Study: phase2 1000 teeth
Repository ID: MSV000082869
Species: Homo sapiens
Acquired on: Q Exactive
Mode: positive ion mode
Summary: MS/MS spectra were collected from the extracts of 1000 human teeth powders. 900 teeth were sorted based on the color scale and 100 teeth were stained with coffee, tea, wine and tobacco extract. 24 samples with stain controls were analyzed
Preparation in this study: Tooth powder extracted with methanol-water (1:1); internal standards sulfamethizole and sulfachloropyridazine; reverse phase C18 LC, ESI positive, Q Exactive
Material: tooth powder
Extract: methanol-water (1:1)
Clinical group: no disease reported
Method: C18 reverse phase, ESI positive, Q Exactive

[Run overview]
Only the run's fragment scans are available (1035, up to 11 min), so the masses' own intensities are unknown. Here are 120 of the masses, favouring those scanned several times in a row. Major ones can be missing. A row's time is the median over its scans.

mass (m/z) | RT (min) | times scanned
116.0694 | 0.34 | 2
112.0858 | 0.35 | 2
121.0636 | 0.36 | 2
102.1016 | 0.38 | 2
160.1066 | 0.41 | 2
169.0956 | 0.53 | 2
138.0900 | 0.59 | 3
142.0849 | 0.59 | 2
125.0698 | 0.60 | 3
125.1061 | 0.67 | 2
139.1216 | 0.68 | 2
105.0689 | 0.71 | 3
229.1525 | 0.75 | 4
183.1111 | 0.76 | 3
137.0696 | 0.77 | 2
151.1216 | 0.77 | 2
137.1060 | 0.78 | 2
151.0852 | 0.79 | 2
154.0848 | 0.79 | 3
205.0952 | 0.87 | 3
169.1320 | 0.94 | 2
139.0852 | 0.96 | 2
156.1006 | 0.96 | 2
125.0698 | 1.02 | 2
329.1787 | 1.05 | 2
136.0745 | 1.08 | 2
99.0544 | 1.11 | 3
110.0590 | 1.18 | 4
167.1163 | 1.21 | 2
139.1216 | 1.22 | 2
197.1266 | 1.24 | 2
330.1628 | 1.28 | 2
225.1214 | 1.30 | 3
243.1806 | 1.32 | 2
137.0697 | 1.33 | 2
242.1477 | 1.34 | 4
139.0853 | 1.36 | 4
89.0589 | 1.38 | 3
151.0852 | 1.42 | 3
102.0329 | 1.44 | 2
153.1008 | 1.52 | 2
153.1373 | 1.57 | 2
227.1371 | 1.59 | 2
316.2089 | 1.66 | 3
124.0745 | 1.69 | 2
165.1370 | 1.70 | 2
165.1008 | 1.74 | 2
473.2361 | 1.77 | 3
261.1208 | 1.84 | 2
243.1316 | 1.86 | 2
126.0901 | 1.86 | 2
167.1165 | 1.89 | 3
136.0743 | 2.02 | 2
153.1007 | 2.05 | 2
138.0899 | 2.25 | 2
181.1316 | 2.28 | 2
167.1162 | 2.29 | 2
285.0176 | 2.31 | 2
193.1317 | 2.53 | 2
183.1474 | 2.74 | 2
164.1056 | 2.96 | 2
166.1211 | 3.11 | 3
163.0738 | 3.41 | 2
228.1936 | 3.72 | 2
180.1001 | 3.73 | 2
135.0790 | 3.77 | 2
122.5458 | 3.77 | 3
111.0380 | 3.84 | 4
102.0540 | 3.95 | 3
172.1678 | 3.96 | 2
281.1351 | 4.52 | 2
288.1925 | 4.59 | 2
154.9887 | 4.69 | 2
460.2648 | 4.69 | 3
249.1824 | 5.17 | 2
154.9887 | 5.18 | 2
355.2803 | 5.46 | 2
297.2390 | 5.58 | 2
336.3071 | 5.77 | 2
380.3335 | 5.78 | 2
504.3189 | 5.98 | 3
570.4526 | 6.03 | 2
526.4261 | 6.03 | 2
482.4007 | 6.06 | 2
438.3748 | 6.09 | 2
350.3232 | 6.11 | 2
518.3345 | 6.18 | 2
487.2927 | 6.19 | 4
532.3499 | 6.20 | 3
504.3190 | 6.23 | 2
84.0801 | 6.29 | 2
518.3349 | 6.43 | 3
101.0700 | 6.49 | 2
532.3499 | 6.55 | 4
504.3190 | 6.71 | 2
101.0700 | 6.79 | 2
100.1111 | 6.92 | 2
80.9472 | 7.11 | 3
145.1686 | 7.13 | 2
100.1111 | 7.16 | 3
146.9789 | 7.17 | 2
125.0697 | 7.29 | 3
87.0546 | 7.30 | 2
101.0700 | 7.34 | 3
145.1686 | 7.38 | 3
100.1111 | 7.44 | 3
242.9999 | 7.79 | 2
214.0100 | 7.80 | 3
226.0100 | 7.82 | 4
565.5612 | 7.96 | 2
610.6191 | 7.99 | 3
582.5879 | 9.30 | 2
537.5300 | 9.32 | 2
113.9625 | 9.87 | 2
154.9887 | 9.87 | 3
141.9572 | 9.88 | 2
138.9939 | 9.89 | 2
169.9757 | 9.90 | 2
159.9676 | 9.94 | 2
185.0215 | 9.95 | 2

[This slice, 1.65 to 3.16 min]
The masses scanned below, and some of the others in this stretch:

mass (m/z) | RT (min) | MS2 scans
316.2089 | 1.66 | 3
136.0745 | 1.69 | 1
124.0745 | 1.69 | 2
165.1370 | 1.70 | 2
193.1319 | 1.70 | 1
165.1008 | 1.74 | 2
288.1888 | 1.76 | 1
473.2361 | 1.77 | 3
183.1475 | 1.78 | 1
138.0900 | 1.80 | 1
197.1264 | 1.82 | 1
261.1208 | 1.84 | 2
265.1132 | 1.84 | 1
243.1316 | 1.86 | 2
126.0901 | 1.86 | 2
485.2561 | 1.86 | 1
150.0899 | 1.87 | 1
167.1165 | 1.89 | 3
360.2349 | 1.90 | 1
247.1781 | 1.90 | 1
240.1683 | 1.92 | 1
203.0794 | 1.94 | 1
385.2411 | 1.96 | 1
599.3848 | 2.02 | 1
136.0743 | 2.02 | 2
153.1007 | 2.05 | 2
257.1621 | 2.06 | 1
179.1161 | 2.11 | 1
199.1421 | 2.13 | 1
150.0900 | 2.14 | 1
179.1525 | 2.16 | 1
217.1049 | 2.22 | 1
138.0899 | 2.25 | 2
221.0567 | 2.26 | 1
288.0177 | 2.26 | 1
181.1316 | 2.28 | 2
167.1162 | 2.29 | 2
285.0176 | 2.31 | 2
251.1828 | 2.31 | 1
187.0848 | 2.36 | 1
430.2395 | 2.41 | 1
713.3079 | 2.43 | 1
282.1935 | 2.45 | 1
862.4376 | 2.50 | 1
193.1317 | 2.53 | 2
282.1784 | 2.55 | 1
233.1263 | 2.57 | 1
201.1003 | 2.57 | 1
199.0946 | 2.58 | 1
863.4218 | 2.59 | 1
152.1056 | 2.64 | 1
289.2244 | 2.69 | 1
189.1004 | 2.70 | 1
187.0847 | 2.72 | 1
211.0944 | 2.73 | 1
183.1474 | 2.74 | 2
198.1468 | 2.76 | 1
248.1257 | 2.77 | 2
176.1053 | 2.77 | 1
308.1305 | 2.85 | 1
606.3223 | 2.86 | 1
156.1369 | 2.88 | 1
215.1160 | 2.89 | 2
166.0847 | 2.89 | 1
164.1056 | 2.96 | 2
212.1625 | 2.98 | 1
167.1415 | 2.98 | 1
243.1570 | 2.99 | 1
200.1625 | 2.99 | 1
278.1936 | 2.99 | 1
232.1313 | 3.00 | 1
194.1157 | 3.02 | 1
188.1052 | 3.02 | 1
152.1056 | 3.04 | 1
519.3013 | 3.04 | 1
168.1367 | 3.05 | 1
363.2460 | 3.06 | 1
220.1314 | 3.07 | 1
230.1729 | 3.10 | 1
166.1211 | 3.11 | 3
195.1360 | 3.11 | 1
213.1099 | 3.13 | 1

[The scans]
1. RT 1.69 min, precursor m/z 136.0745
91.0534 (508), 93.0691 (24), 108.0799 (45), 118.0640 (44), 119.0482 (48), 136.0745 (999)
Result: Composition C8H10NO+; not identified further. Confidence 1.00.
Annotated peaks:
- 91.0534 = C7H7+ (loss of CH3NO)
- 93.0691 = C7H9+ (loss of HNCO)
- 108.0799 = C7H10N+ (loss of CO)
- 118.0640 = C8H8N+ (loss of H2O)
- 119.0482 = C8H7O+ (loss of NH3)
- 136.0745 = C8H10NO+ precursor

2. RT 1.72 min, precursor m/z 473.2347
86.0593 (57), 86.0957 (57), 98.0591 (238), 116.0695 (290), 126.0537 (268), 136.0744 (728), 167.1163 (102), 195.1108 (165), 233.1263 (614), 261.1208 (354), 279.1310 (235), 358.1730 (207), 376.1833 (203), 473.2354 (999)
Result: C24H33N4O6+; most likely C24H32N4O6 as [M+H]+. No structure assigned. Confidence 0.99. Class: Polypeptides.
Annotated peaks:
- 86.0593 = C4H8NO+
- 86.0957 = C5H12N+
- 98.0591 = C5H8NO+
- 116.0695 = C5H10NO2+
- 126.0537 = C6H8NO2+
- 136.0744 = C8H10NO+
- 167.1163 = C9H15N2O+
- 195.1108 = C10H15N2O2+
- 233.1263 = C13H17N2O2+
- 261.1208 = C14H17N2O3+
- 279.1310 = C14H19N2O4+
- 358.1730 = C19H24N3O4+
- 376.1833 = C19H26N3O5+ (loss of C5H7NO)
- 473.2354 = C24H33N4O6+ precursor
Candidates for C24H32N4O6 [M+H]+, with the chance of each:
- O=C(O)C1CCCN1C(=O)C(Cc1ccc(O)cc1)NC(=O)C1CCCN1C(=O)C1CCCN1 (in silico) (0.23)
- none of these (0.77)

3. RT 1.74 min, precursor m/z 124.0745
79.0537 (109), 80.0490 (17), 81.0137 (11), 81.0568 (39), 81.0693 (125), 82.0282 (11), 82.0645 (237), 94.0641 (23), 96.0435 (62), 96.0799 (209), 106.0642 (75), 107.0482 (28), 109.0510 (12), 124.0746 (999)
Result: Composition C7H10NO+; not identified further. Confidence 0.99.
Annotated peaks:
- 79.0537 = C6H7+ (loss of CH3NO)
- 80.0490 = C5H6N+ (loss of C2H4O)
- 81.0693 = C6H9+ (loss of HNCO)
- 82.0282 = C4H4NO+ (loss of C3H6)
- 82.0645 = C5H8N+ (loss of C2H2O)
- 94.0641 = C6H8N+ (loss of CH2O)
- 96.0435 = C5H6NO+ (loss of C2H4)
- 96.0799 = C6H10N+ (loss of CO)
- 106.0642 = C7H8N+ (loss of H2O)
- 107.0482 = C7H7O+ (loss of NH3)
- 124.0746 = C7H10NO+ precursor

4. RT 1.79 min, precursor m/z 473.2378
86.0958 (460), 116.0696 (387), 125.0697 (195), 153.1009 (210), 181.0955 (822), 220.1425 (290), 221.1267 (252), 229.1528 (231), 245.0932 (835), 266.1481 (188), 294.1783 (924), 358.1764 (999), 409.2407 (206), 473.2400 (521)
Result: C21H37N4O6S+; most likely C21H36N4O6S as [M+H]+. No structure assigned. Confidence 0.97. Class: Polypeptides.
Annotated peaks:
- 86.0958 = C5H12N+
- 116.0696 = C5H10NO2+
- 125.0697 = C6H9N2O+
- 153.1009 = C8H13N2O+
- 181.0955 = C9H13N2O2+
- 220.1425 = C12H18N3O+
- 221.1267 = C12H17N2O2+
- 229.1528 = C11H21N2O3+
- 266.1481 = C13H20N3O3+
- 294.1783 = C15H24N3O3+
- 358.1764 = C16H28N3O4S+
- 409.2407 = C20H33N4O5+ (loss of CH4OS)
- 473.2400 = C21H37N4O6S+ precursor
Candidates for C21H36N4O6S [M+H]+, with the chance of each:
- CC(C)CC(NC(=O)C1CCCN1C(=O)C(N)CCS(C)=O)C(=O)N1CCCC1C(=O)O (in silico) (0.15)
- CCC(C)C(NC(=O)C1CCCN1C(=O)C(N)CCS(C)=O)C(=O)N1CCCC1C(=O)O (in silico) (0.05)
- none of these (0.80)

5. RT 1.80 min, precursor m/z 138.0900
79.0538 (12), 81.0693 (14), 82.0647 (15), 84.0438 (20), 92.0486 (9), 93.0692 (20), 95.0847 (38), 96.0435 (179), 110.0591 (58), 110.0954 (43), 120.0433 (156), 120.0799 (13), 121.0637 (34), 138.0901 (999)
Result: Composition C8H12NO+; not identified further. Confidence 0.97.
Annotated peaks:
- 79.0538 = C6H7+ (loss of C2H5NO)
- 81.0693 = C6H9+ (loss of C2H3NO)
- 82.0647 = C5H8N+ (loss of C3H4O)
- 84.0438 = C4H6NO+ (loss of C4H6)
- 92.0486 = C6H6N+ (loss of C2H6O)
- 93.0692 = C7H9+ (loss of CH3NO)
- 95.0847 = C7H11+ (loss of HNCO)
- 96.0435 = C5H6NO+ (loss of C3H6)
- 110.0591 = C6H8NO+ (loss of C2H4)
- 110.0954 = C7H12N+ (loss of CO)
- 120.0799 = C8H10N+ (loss of H2O)
- 121.0637 = C8H9O+ (loss of NH3)
- 138.0901 = C8H12NO+ precursor

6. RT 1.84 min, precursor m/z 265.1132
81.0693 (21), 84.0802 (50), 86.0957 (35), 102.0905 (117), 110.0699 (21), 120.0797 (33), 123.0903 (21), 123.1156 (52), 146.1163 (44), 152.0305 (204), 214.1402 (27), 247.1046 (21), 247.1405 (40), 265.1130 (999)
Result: Tentative composition C11H18N2NaO4+. Confidence 0.57.
Annotated peaks:
- 81.0693 = C6H9+
- 84.0802 = C5H10N+
- 86.0957 = C5H12N+
- 102.0905 = C5H12NO+
- 120.0797 = C8H10N+
- 123.0903 = C7H11N2+
- 123.1156 = C9H15+
- 146.1163 = C7H16NO2+
- 152.0305 = C5H7NNaO3+
- 265.1130 = C11H18N2NaO4+ precursor

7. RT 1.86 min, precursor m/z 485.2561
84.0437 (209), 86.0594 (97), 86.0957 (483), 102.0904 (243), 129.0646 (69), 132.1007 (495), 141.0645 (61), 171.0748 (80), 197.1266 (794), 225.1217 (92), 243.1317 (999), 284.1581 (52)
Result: Tentative composition C22H37N4O8+. Confidence 0.90. Class: Carboxylic acids and derivatives.
Annotated peaks:
- 84.0437 = C4H6NO+
- 86.0594 = C4H8NO+
- 86.0957 = C5H12N+
- 102.0904 = C5H12NO+
- 129.0646 = C5H9N2O2+
- 132.1007 = C6H14NO2+
- 141.0645 = C6H9N2O2+
- 171.0748 = C7H11N2O3+
- 197.1266 = C10H17N2O2+
- 225.1217 = C11H17N2O3+
- 243.1317 = C11H19N2O4+
- 284.1581 = C13H22N3O4+

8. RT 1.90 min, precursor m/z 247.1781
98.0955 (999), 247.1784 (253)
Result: [M+H]+ of C15H22N2O, probably mepivacaine, Cc1cccc(C)c1NC(=O)C1CCCCN1C. Confidence 0.86.
Annotated peaks:
- 98.0955 = C6H12N+ (*C1CCCCN1C)
- 247.1784 = C15H23N2O+ precursor
Candidates for C15H22N2O [M+H]+, with the chance of each:
- mepivacaine, Cc1cccc(C)c1NC(=O)C1CCCCN1C (0.86)
- N-(2,6-dimethylphenyl)-2-piperidin-1-ylacetamide, Cc1cccc(C)c1NC(=O)CN1CCCCC1 (0.03)
- none of these (0.11)

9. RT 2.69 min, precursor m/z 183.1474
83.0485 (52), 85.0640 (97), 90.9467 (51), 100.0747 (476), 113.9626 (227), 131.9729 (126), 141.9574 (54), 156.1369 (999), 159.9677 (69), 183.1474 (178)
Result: C10H19N2O+; most likely C10H18N2O as [M+H]+. No structure assigned. Confidence 0.94.
Annotated peaks:
- 83.0485 = C5H7O+
- 85.0640 = C5H9O+ (loss of C5H10N2)
- 100.0747 = C5H10NO+ (loss of C5H9N)
- 156.1369 = C9H18NO+ (loss of HCN)
- 183.1474 = C10H19N2O+ precursor

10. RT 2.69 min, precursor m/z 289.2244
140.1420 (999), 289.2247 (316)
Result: Bupivacaine, CCCCN1CCCCC1C(=O)Nc1c(C)cccc1C; C18H28N2O, [M+H]+. No standard was run. Confidence 0.97.
Annotated peaks:
- 140.1420 = C9H18N+ (*C1CCCCN1CCCC)
- 289.2247 = C18H29N2O+ precursor
Candidates for C18H28N2O [M+H]+, with the chance of each:
- Bupivacaine, CCCCN1CCCCC1C(=O)Nc1c(C)cccc1C (0.97)
- none of these (0.03)

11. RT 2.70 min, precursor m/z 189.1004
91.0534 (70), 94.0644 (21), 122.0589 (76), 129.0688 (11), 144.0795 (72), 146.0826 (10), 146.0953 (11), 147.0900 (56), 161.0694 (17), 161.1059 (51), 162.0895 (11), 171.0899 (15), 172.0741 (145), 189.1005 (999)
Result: Composition C11H13N2O+; not identified further. Confidence 0.99.
Annotated peaks:
- 91.0534 = C7H7+ (loss of C4H6N2O)
- 94.0644 = C6H8N+ (loss of C5H5NO)
- 122.0589 = C7H8NO+ (loss of C4H5N)
- 129.0688 = C10H9+ (loss of CH4N2O)
- 144.0795 = C10H10N+ (loss of CH3NO)
- 146.0953 = C10H12N+ (loss of HNCO)
- 147.0900 = C9H11N2+ (loss of C2H2O)
- 161.0694 = C9H9N2O+ (loss of C2H4)
- 161.1059 = C10H13N2+ (loss of CO)
- 162.0895 = C10H12NO+ (loss of HCN)
- 171.0899 = C11H11N2+ (loss of H2O)
- 172.0741 = C11H10NO+ (loss of NH3)
- 189.1005 = C11H13N2O+ precursor

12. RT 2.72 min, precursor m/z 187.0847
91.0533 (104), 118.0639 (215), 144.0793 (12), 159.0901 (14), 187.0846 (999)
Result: C11H11N2O+; most likely C11H10N2O as [M+H]+. No structure assigned. Confidence 0.91.
Annotated peaks:
- 91.0533 = C7H7+ (loss of C4H4N2O)
- 118.0639 = C8H8N+ (loss of C3H3NO)
- 144.0793 = C10H10N+ (loss of HNCO)
- 159.0901 = C10H11N2+ (loss of CO)
- 187.0846 = C11H11N2O+ precursor
Candidates for C11H10N2O [M+H]+, with the chance of each:
- 4-benzylidene-2-methyl-1H-imidazol-5-one, CC1=NC(=Cc2ccccc2)C(=O)N1 (0.24)
- none of these (0.76)

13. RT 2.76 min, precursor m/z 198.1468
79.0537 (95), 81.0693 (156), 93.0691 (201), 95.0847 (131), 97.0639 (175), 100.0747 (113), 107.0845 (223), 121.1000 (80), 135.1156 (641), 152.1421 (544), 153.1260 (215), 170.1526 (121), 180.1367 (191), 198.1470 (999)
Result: Composition C11H20NO2+; not identified further. Confidence 0.99.
Annotated peaks:
- 79.0537 = C6H7+
- 81.0693 = C6H9+
- 93.0691 = C7H9+
- 95.0847 = C7H11+
- 97.0639 = C6H9O+
- 100.0747 = C5H10NO+ (loss of C6H10O)
- 107.0845 = C8H11+ (loss of C3H9NO2)
- 121.1000 = C9H13+ (loss of C2H7NO2)
- 135.1156 = C10H15+ (loss of CH5NO2)
- 152.1421 = C10H18N+ (loss of CH2O2)
- 153.1260 = C10H17O+ (loss of CH3NO)
- 170.1526 = C10H20NO+ (loss of CO)
- 180.1367 = C11H18NO+ (loss of H2O)
- 198.1470 = C11H20NO2+ precursor

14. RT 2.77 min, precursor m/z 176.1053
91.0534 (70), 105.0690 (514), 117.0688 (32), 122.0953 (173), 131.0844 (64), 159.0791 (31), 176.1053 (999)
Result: [M+H]+, C11H13NO, C=CC(=O)NCCc1ccccc1, C3 1 N-Acyl 2-phenylethylamine [level 2].
Annotated peaks:
- 91.0534 = C7H7+ benzyl/tropylium
- 105.0690 = C8H9+ (*CCc1ccccc1)
- 117.0688 = C9H9+ (loss of C2H5NO)
- 122.0953 = C8H12N+ (*NCCc1ccccc1)
- 131.0844 = C10H11+ (loss of CH3NO)
- 159.0791 = C11H11O+ (loss of NH3)
- 176.1053 = C11H14NO+ precursor

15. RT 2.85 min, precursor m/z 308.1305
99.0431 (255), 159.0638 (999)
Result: C12H22NO8+; most likely C12H18O8 as [M+NH4]+. No structure assigned. Confidence 0.99.
Annotated peaks:
- 99.0431 = C5H7O2+
- 159.0638 = C7H11O4+
Candidates for C12H18O8 [M+NH4]+, with the chance of each:
- 2,3-diacetyloxypropyl 2-acetyloxypropanoate, CC(=O)OCC(COC(=O)C(C)OC(C)=O)OC(C)=O (0.11)
- 2-(3-acetyloxypropanoyloxy)ethyl 3-acetyloxypropanoate, CC(=O)OCCC(=O)OCCOC(=O)CCOC(C)=O (0.08)
- CC(=O)OCC(COC(C)=O)OC(=O)C(C)OC(C)=O (in silico) (0.03)
- 5-(1,3-diacetyloxypropan-2-yloxy)-5-oxopentanoic acid, CC(=O)OCC(COC(C)=O)OC(=O)CCCC(=O)O (0.03)
- none of these (0.75)

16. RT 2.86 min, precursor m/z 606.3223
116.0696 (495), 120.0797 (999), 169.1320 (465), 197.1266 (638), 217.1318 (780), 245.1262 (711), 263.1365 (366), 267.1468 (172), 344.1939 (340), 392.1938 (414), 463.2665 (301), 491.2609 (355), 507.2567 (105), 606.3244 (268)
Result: C33H44N5O6+; most likely C33H43N5O6 as [M+H]+. No structure assigned. Confidence 1.00. Class: Polypeptides.
Annotated peaks:
- 116.0696 = C5H10NO2+
- 120.0797 = C8H10N+
- 169.1320 = C9H17N2O+
- 197.1266 = C10H17N2O2+
- 217.1318 = C13H17N2O+
- 245.1262 = C14H17N2O2+
- 263.1365 = C14H19N2O3+
- 267.1468 = C17H19N2O+
- 344.1939 = C19H26N3O3+
- 392.1938 = C23H26N3O3+
- 463.2665 = C27H35N4O3+
- 491.2609 = C28H35N4O4+
- 507.2567 = C28H35N4O5+ (loss of C5H9NO)
- 606.3244 = C33H44N5O6+ precursor
Candidates for C33H43N5O6 [M+H]+, with the chance of each:
- CC(C)C(N)C(=O)N1CCCC1C(=O)NC(Cc1ccccc1)C(=O)NC(Cc1ccccc1)C(=O)N1CCCC1C(=O)O (in silico) (0.22)
- none of these (0.78)

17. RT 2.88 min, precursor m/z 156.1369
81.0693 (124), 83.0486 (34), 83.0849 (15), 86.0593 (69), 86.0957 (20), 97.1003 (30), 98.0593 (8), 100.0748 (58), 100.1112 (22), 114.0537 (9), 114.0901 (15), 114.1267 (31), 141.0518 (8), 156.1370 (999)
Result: C9H18NO+; most likely C9H17NO as [M+H]+. No structure assigned. Confidence 0.92.
Annotated peaks:
- 81.0693 = C6H9+ (loss of C3H9NO)
- 83.0486 = C5H7O+ (loss of C4H11N)
- 83.0849 = C6H11+ (loss of C3H7NO)
- 86.0593 = C4H8NO+ (loss of C5H10)
- 86.0957 = C5H12N+ (loss of C4H6O)
- 97.1003 = C7H13+ (loss of C2H5NO)
- 98.0593 = C5H8NO+ (loss of C4H10)
- 100.0748 = C5H10NO+ (loss of C4H8)
- 100.1112 = C6H14N+ (loss of C3H4O)
- 114.0901 = C6H12NO+ (loss of C3H6)
- 114.1267 = C7H16N+ (loss of C2H2O)
- 156.1370 = C9H18NO+ precursor
Candidates for C9H17NO [M+H]+, with the chance of each:
- N-pentylbut-2-enamide, CC=CC(=O)NCCCCC (0.22)
- 4-methyl-N-prop-2-enylpentanamide, C=CCNC(=O)CCC(C)C (0.04)
- none of these (0.74)

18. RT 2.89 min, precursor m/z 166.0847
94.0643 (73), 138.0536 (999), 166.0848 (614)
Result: Composition C9H12NO2+; not identified further. Confidence 1.00.
Annotated peaks:
- 94.0643 = C6H8N+ (loss of C3H4O2)
- 138.0536 = C7H8NO2+ (loss of C2H4)
- 166.0848 = C9H12NO2+ precursor

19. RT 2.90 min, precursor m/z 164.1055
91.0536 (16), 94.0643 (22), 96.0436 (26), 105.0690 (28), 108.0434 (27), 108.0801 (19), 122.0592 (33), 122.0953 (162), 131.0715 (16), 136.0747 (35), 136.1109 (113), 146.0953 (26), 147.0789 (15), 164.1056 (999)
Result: C10H14NO+; most likely C10H13NO as [M+H]+. No structure assigned. Confidence 0.75.
Annotated peaks:
- 91.0536 = C7H7+ (loss of C3H7NO)
- 94.0643 = C6H8N+ (loss of C4H6O)
- 96.0436 = C5H6NO+ (loss of C5H8)
- 105.0690 = C8H9+ (loss of C2H5NO)
- 108.0434 = C6H6NO+ (loss of C4H8)
- 108.0801 = C7H10N+ (loss of C3H4O)
- 122.0592 = C7H8NO+ (loss of C3H6)
- 122.0953 = C8H12N+ (loss of C2H2O)
- 131.0715 = C9H9N+•
- 136.0747 = C8H10NO+ (loss of C2H4)
- 136.1109 = C9H14N+ (loss of CO)
- 146.0953 = C10H12N+ (loss of H2O)
- 147.0789 = C10H11O+ (loss of NH3)
- 164.1056 = C10H14NO+ precursor

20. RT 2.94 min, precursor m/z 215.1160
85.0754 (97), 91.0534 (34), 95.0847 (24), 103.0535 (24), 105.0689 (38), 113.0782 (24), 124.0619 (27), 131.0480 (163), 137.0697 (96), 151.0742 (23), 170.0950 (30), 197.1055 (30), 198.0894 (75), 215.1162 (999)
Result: C13H15N2O+; most likely C13H14N2O as [M+H]+. No structure assigned. Confidence 0.83.
Annotated peaks:
- 85.0754 = C4H9N2+
- 91.0534 = C7H7+
- 95.0847 = C7H11+
- 103.0535 = C8H7+
- 105.0689 = C8H9+
- 124.0619 = C6H8N2O+•
- 131.0480 = C9H7O+ (loss of C4H8N2)
- 137.0697 = C7H9N2O+ (loss of C6H6)
- 170.0950 = C12H12N+ (loss of CH3NO)
- 197.1055 = C13H13N2+ (loss of H2O)
- 198.0894 = C13H12NO+ (loss of NH3)
- 215.1162 = C13H15N2O+ precursor

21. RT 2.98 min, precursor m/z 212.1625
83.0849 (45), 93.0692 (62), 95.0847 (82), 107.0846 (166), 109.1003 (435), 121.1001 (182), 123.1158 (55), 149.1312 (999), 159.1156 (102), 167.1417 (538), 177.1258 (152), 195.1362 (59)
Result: Composition C12H22NO2+; not identified further. Confidence 1.00.
Annotated peaks:
- 83.0849 = C6H11+
- 93.0692 = C7H9+
- 95.0847 = C7H11+
- 107.0846 = C8H11+
- 109.1003 = C8H13+
- 121.1001 = C9H13+ (loss of C3H9NO2)
- 123.1158 = C9H15+ (loss of C3H7NO2)
- 149.1312 = C11H17+ (loss of CH5NO2)
- 159.1156 = C12H15+ (loss of 2 H2O + NH3)
- 167.1417 = C11H19O+ (loss of CH3NO)
- 177.1258 = C12H17O+ (loss of H2O + NH3)
- 195.1362 = C12H19O2+ (loss of NH3)

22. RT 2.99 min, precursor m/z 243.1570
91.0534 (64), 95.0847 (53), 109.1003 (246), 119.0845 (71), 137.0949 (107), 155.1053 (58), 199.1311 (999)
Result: Composition C13H23O4+; not identified further. Confidence 0.98.
Annotated peaks:
- 91.0534 = C7H7+
- 95.0847 = C7H11+
- 109.1003 = C8H13+
- 119.0845 = C9H11+
- 137.0949 = C9H13O+
- 155.1053 = C9H15O2+ (loss of C4H8O2)
- 199.1311 = C11H19O3+ (loss of C2H4O)
Candidates for C13H22O4 [M+H]+, with the chance of each:
- ethenyl 8-(1,3-dioxolan-2-yl)octanoate, C=COC(=O)CCCCCCCC1OCCO1 (0.26)
- C=COCCOC(=O)CCCCCCCC=O (in silico) (0.07)
- O=C1CCCCCCC=COCCOCCO1 (in silico) (0.04)
- none of these (0.63)

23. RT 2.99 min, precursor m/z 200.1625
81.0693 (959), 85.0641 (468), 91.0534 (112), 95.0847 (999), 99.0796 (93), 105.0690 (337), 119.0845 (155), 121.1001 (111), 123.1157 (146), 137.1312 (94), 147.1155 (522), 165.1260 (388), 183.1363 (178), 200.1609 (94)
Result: Composition C11H22NO2+; not identified further. Confidence 0.96.
Annotated peaks:
- 81.0693 = C6H9+
- 85.0641 = C5H9O+
- 91.0534 = C7H7+
- 95.0847 = C7H11+
- 99.0796 = C6H11O+
- 105.0690 = C8H9+
- 119.0845 = C9H11+
- 121.1001 = C9H13+
- 123.1157 = C9H15+ (loss of C2H7NO2)
- 137.1312 = C10H17+ (loss of CH5NO2)
- 147.1155 = C11H15+ (loss of 2 H2O + NH3)
- 165.1260 = C11H17O+ (loss of H2O + NH3)
- 183.1363 = C11H19O2+ (loss of NH3)
- 200.1609 = C11H22NO2+ precursor

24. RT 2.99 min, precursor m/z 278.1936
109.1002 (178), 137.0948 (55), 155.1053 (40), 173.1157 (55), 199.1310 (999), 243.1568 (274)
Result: Composition C13H28NO5+; not identified further. Confidence 1.00. Class: Fatty Acyls.
Annotated peaks:
- 109.1002 = C8H13+
- 137.0948 = C9H13O+
- 173.1157 = C9H17O3+
- 199.1310 = C11H19O3+
- 243.1568 = C13H23O4+ (loss of H2O + NH3)

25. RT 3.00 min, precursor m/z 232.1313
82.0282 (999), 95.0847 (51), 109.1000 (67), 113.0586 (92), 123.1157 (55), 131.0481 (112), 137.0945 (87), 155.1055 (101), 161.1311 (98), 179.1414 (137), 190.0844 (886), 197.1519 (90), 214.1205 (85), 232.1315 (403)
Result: Tentative composition C14H18NO2+. Confidence 0.87.
Annotated peaks:
- 82.0282 = C4H4NO+
- 95.0847 = C7H11+
- 109.1000 = C8H13+
- 113.0586 = C6H9O2+
- 123.1157 = C9H15+
- 131.0481 = C9H7O+
- 137.0945 = C9H13O+ (loss of C5H5NO)
- 155.1055 = C9H15O2+ (loss of C5H3N)
- 161.1311 = C12H17+ (loss of C2HNO2)
- 190.0844 = C11H12NO2+ (loss of C3H6)
- 214.1205 = C14H16NO+ (loss of H2O)
- 232.1315 = C14H18NO2+ precursor

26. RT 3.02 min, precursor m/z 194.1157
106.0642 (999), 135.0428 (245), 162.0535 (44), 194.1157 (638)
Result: C11H16NO2+; most likely C11H15NO2 as [M+H]+. No structure assigned. Confidence 0.99.
Annotated peaks:
- 106.0642 = C7H8N+ (loss of C4H8O2)
- 135.0428 = C8H7O2+ (loss of C3H9N)
- 194.1157 = C11H16NO2+ precursor
Candidates for C11H15NO2 [M+H]+, with the chance of each:
- ethyl 3-(4-aminophenyl)propanoate, CCOC(=O)CCc1ccc(N)cc1 (0.12)
- none of these (0.88)

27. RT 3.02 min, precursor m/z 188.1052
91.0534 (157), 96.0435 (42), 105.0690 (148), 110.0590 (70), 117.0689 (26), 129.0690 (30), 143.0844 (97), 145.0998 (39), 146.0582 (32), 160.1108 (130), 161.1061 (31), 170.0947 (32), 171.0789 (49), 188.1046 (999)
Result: Composition C12H14NO+; not identified further. Confidence 0.99.
Annotated peaks:
- 91.0534 = C7H7+ (loss of C5H7NO)
- 96.0435 = C5H6NO+ (loss of C7H8)
- 105.0690 = C8H9+ (loss of C4H5NO)
- 110.0590 = C6H8NO+ (loss of C6H6)
- 117.0689 = C9H9+ (loss of C3H5NO)
- 129.0690 = C10H9+ (loss of C2H5NO)
- 143.0844 = C11H11+ (loss of CH3NO)
- 145.0998 = C11H13+ (loss of HNCO)
- 146.0582 = C9H8NO+ (loss of C3H6)
- 160.1108 = C11H14N+ (loss of CO)
- 170.0947 = C12H12N+ (loss of H2O)
- 171.0789 = C12H11O+ (loss of NH3)
- 188.1046 = C12H14NO+ precursor

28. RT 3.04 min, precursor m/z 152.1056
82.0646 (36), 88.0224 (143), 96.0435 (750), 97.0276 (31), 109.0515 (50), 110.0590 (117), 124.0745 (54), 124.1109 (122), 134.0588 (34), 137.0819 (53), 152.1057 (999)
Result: Composition C9H14NO+; not identified further. Confidence 1.00.
Annotated peaks:
- 82.0646 = C5H8N+ (loss of C4H6O)
- 96.0435 = C5H6NO+ (loss of C4H8)
- 110.0590 = C6H8NO+ (loss of C3H6)
- 124.0745 = C7H10NO+ (loss of C2H4)
- 124.1109 = C8H14N+ (loss of CO)
- 152.1057 = C9H14NO+ precursor

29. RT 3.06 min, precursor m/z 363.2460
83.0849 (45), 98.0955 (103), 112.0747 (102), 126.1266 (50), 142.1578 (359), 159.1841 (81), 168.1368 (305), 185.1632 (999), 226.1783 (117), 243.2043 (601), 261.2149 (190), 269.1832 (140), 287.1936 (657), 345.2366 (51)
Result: C17H35N2O6+; most likely C17H34N2O6 as [M+H]+. No structure assigned. Confidence 0.98.
Annotated peaks:
- 83.0849 = C6H11+
- 98.0955 = C6H12N+
- 112.0747 = C6H10NO+
- 126.1266 = C8H16N+
- 142.1578 = C9H20N+
- 159.1841 = C9H23N2+
- 168.1368 = C10H18NO+
- 185.1632 = C10H21N2O+
- 226.1783 = C13H24NO2+
- 243.2043 = C13H27N2O2+
- 261.2149 = C13H29N2O3+
- 269.1832 = C14H25N2O3+
- 287.1936 = C14H27N2O4+ (loss of C3H8O2)
- 345.2366 = C17H33N2O5+ (loss of H2O)
Candidates for C17H34N2O6 [M+H]+, with the chance of each:
- O=C(NCCCCCCCCCNC(=O)OCCCO)OCCCO (in silico) (0.15)
- none of these (0.85)

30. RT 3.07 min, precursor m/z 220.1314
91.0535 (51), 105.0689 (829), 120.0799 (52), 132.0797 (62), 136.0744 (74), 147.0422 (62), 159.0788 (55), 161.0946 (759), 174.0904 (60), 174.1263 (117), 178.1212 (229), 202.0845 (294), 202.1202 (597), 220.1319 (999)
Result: Composition C13H18NO2+; not identified further. Confidence 0.99.
Annotated peaks:
- 91.0535 = C7H7+
- 105.0689 = C8H9+
- 120.0799 = C8H10N+
- 132.0797 = C9H10N+ (loss of C4H8O2)
- 136.0744 = C8H10NO+ (loss of C5H8O)
- 147.0422 = C9H7O2+ (loss of C4H11N)
- 159.0788 = C11H11O+ (loss of C2H7NO)
- 161.0946 = C11H13O+ (loss of C2H5NO)
- 174.0904 = C11H12NO+ (loss of C2H6O)
- 174.1263 = C12H16N+ (loss of CH2O2)
- 178.1212 = C11H16NO+ (loss of C2H2O)
- 202.1202 = C13H16NO+ (loss of H2O)
- 220.1319 = C13H18NO2+ precursor

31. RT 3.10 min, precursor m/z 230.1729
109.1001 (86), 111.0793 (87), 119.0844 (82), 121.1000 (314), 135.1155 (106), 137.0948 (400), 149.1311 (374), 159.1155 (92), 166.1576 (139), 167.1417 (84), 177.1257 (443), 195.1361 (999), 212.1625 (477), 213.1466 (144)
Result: Composition C12H24NO3+; not identified further. Confidence 1.00. Class: Lactones.
Annotated peaks:
- 109.1001 = C8H13+
- 111.0793 = C7H11O+
- 119.0844 = C9H11+
- 121.1000 = C9H13+
- 135.1155 = C10H15+
- 137.0948 = C9H13O+
- 149.1311 = C11H17+
- 159.1155 = C12H15+
- 166.1576 = C11H20N+ (loss of CH2O2 + H2O)
- 167.1417 = C11H19O+ (loss of CH5NO2)
- 177.1257 = C12H17O+ (loss of 2 H2O + NH3)
- 195.1361 = C12H19O2+ (loss of H2O + NH3)
- 212.1625 = C12H22NO2+ (loss of H2O)
- 213.1466 = C12H21O3+ (loss of NH3)

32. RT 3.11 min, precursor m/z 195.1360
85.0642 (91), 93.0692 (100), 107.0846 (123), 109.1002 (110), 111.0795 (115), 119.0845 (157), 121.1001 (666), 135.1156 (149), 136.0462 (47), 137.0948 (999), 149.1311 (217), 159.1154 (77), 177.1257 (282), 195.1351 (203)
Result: Composition C12H19O2+; not identified further. Confidence 1.00.
Annotated peaks:
- 85.0642 = C5H9O+
- 93.0692 = C7H9+
- 107.0846 = C8H11+ (loss of C4H8O2)
- 109.1002 = C8H13+ (loss of C4H6O2)
- 111.0795 = C7H11O+ (loss of C5H8O)
- 119.0845 = C9H11+ (loss of C3H8O2)
- 121.1001 = C9H13+ (loss of C3H6O2)
- 135.1156 = C10H15+ (loss of C2H4O2)
- 137.0948 = C9H13O+ (loss of C3H6O)
- 149.1311 = C11H17+ (loss of CH2O2)
- 159.1154 = C12H15+ (loss of 2 H2O)
- 177.1257 = C12H17O+ (loss of H2O)
- 195.1351 = C12H19O2+ precursor

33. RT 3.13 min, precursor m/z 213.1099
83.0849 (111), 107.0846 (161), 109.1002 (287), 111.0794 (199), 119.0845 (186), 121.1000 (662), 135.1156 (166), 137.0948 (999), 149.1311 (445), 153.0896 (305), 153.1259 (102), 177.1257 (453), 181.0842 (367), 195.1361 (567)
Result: Composition C11H17O4+; not identified further. Confidence 0.93.
Annotated peaks:
- 83.0849 = C6H11+
- 107.0846 = C8H11+
- 109.1002 = C8H13+
- 111.0794 = C7H11O+
- 119.0845 = C9H11+ (loss of C2H6O4)
- 121.1000 = C9H13+ (loss of C2H4O4)
- 135.1156 = C10H15+ (loss of CH2O4)
- 137.0948 = C9H13O+ (loss of C2H4O3)
- 153.0896 = C9H13O2+ (loss of C2H4O2)
- 181.0842 = C10H13O3+ (loss of CH4O)

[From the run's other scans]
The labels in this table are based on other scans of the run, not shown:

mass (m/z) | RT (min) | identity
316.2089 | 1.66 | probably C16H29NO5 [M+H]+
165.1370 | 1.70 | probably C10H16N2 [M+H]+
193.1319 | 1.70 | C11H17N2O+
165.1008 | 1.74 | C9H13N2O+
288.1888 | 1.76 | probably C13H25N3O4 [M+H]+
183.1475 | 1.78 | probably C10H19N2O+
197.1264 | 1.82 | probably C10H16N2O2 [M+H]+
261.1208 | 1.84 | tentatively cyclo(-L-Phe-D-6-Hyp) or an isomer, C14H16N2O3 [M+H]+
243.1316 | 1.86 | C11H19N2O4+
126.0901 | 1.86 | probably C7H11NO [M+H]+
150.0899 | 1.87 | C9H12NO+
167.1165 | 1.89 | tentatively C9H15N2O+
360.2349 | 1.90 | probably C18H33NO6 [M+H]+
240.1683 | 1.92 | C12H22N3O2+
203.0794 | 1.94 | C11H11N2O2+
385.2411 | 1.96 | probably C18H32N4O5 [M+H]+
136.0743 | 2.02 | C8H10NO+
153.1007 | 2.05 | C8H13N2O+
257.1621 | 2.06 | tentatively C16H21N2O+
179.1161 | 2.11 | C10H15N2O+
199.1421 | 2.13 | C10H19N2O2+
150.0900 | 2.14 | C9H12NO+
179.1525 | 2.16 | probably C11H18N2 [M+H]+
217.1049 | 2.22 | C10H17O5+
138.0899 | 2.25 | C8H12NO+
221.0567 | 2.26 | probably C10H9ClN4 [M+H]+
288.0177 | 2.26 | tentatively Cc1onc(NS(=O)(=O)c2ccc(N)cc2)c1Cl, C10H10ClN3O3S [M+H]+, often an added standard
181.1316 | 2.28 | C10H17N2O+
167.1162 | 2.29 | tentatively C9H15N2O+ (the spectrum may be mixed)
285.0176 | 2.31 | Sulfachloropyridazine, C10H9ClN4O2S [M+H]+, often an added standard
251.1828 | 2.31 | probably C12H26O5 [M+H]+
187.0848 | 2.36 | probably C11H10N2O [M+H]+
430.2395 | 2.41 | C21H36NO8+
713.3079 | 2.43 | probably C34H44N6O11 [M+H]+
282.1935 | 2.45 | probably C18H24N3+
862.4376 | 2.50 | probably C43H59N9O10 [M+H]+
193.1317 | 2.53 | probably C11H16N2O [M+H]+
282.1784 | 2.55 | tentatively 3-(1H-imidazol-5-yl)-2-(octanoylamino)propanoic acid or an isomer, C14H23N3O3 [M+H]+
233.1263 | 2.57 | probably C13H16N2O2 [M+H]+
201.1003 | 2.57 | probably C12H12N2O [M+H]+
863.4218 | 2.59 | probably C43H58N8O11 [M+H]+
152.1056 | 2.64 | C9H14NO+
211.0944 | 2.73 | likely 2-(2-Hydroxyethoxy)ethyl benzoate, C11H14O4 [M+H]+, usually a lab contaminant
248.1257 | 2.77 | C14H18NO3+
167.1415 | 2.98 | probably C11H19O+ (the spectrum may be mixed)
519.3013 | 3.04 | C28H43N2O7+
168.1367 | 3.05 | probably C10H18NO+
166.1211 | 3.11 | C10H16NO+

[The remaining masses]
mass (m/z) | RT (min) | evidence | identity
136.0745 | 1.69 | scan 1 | C8H10NO+
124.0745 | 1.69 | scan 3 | C7H10NO+
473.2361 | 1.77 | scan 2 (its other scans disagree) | probably C24H32N4O6 [M+H]+
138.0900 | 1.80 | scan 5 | C8H12NO+
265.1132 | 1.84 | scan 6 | tentatively C11H18N2NaO4+
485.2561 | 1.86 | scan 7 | tentatively C22H37N4O8+
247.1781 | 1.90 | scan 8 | likely mepivacaine, C15H22N2O [M+H]+
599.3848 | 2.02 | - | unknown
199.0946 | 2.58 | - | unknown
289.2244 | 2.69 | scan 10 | Bupivacaine, C18H28N2O [M+H]+
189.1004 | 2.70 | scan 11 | C11H13N2O+
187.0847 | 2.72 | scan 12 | probably C11H10N2O [M+H]+
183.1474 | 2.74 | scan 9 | probably C10H18N2O [M+H]+
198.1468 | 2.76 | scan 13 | C11H20NO2+
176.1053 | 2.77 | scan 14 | putatively C3 1 N-Acyl 2-phenylethylamine, C11H13NO [M+H]+
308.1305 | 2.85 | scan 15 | probably C12H18O8 [M+NH4]+
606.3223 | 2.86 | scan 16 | probably C33H43N5O6 [M+H]+
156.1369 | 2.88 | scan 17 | probably C9H17NO [M+H]+
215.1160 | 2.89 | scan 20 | probably C13H14N2O [M+H]+
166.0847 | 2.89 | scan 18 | C9H12NO2+
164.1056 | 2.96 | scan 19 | probably C10H13NO [M+H]+
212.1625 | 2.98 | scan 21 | C12H22NO2+
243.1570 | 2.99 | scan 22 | C13H23O4+
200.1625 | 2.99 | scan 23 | C11H22NO2+
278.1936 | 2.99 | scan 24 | C13H28NO5+
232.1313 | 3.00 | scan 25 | tentatively C14H18NO2+
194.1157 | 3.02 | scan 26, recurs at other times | probably C11H15NO2 [M+H]+ (perhaps background, or a peak's tail)
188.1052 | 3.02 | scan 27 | C12H14NO+
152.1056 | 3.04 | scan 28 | C9H14NO+
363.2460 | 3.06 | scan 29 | probably C17H34N2O6 [M+H]+
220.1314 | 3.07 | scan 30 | C13H18NO2+
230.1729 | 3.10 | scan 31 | C12H24NO3+
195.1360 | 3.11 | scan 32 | C12H19O2+
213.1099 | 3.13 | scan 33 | C11H17O4+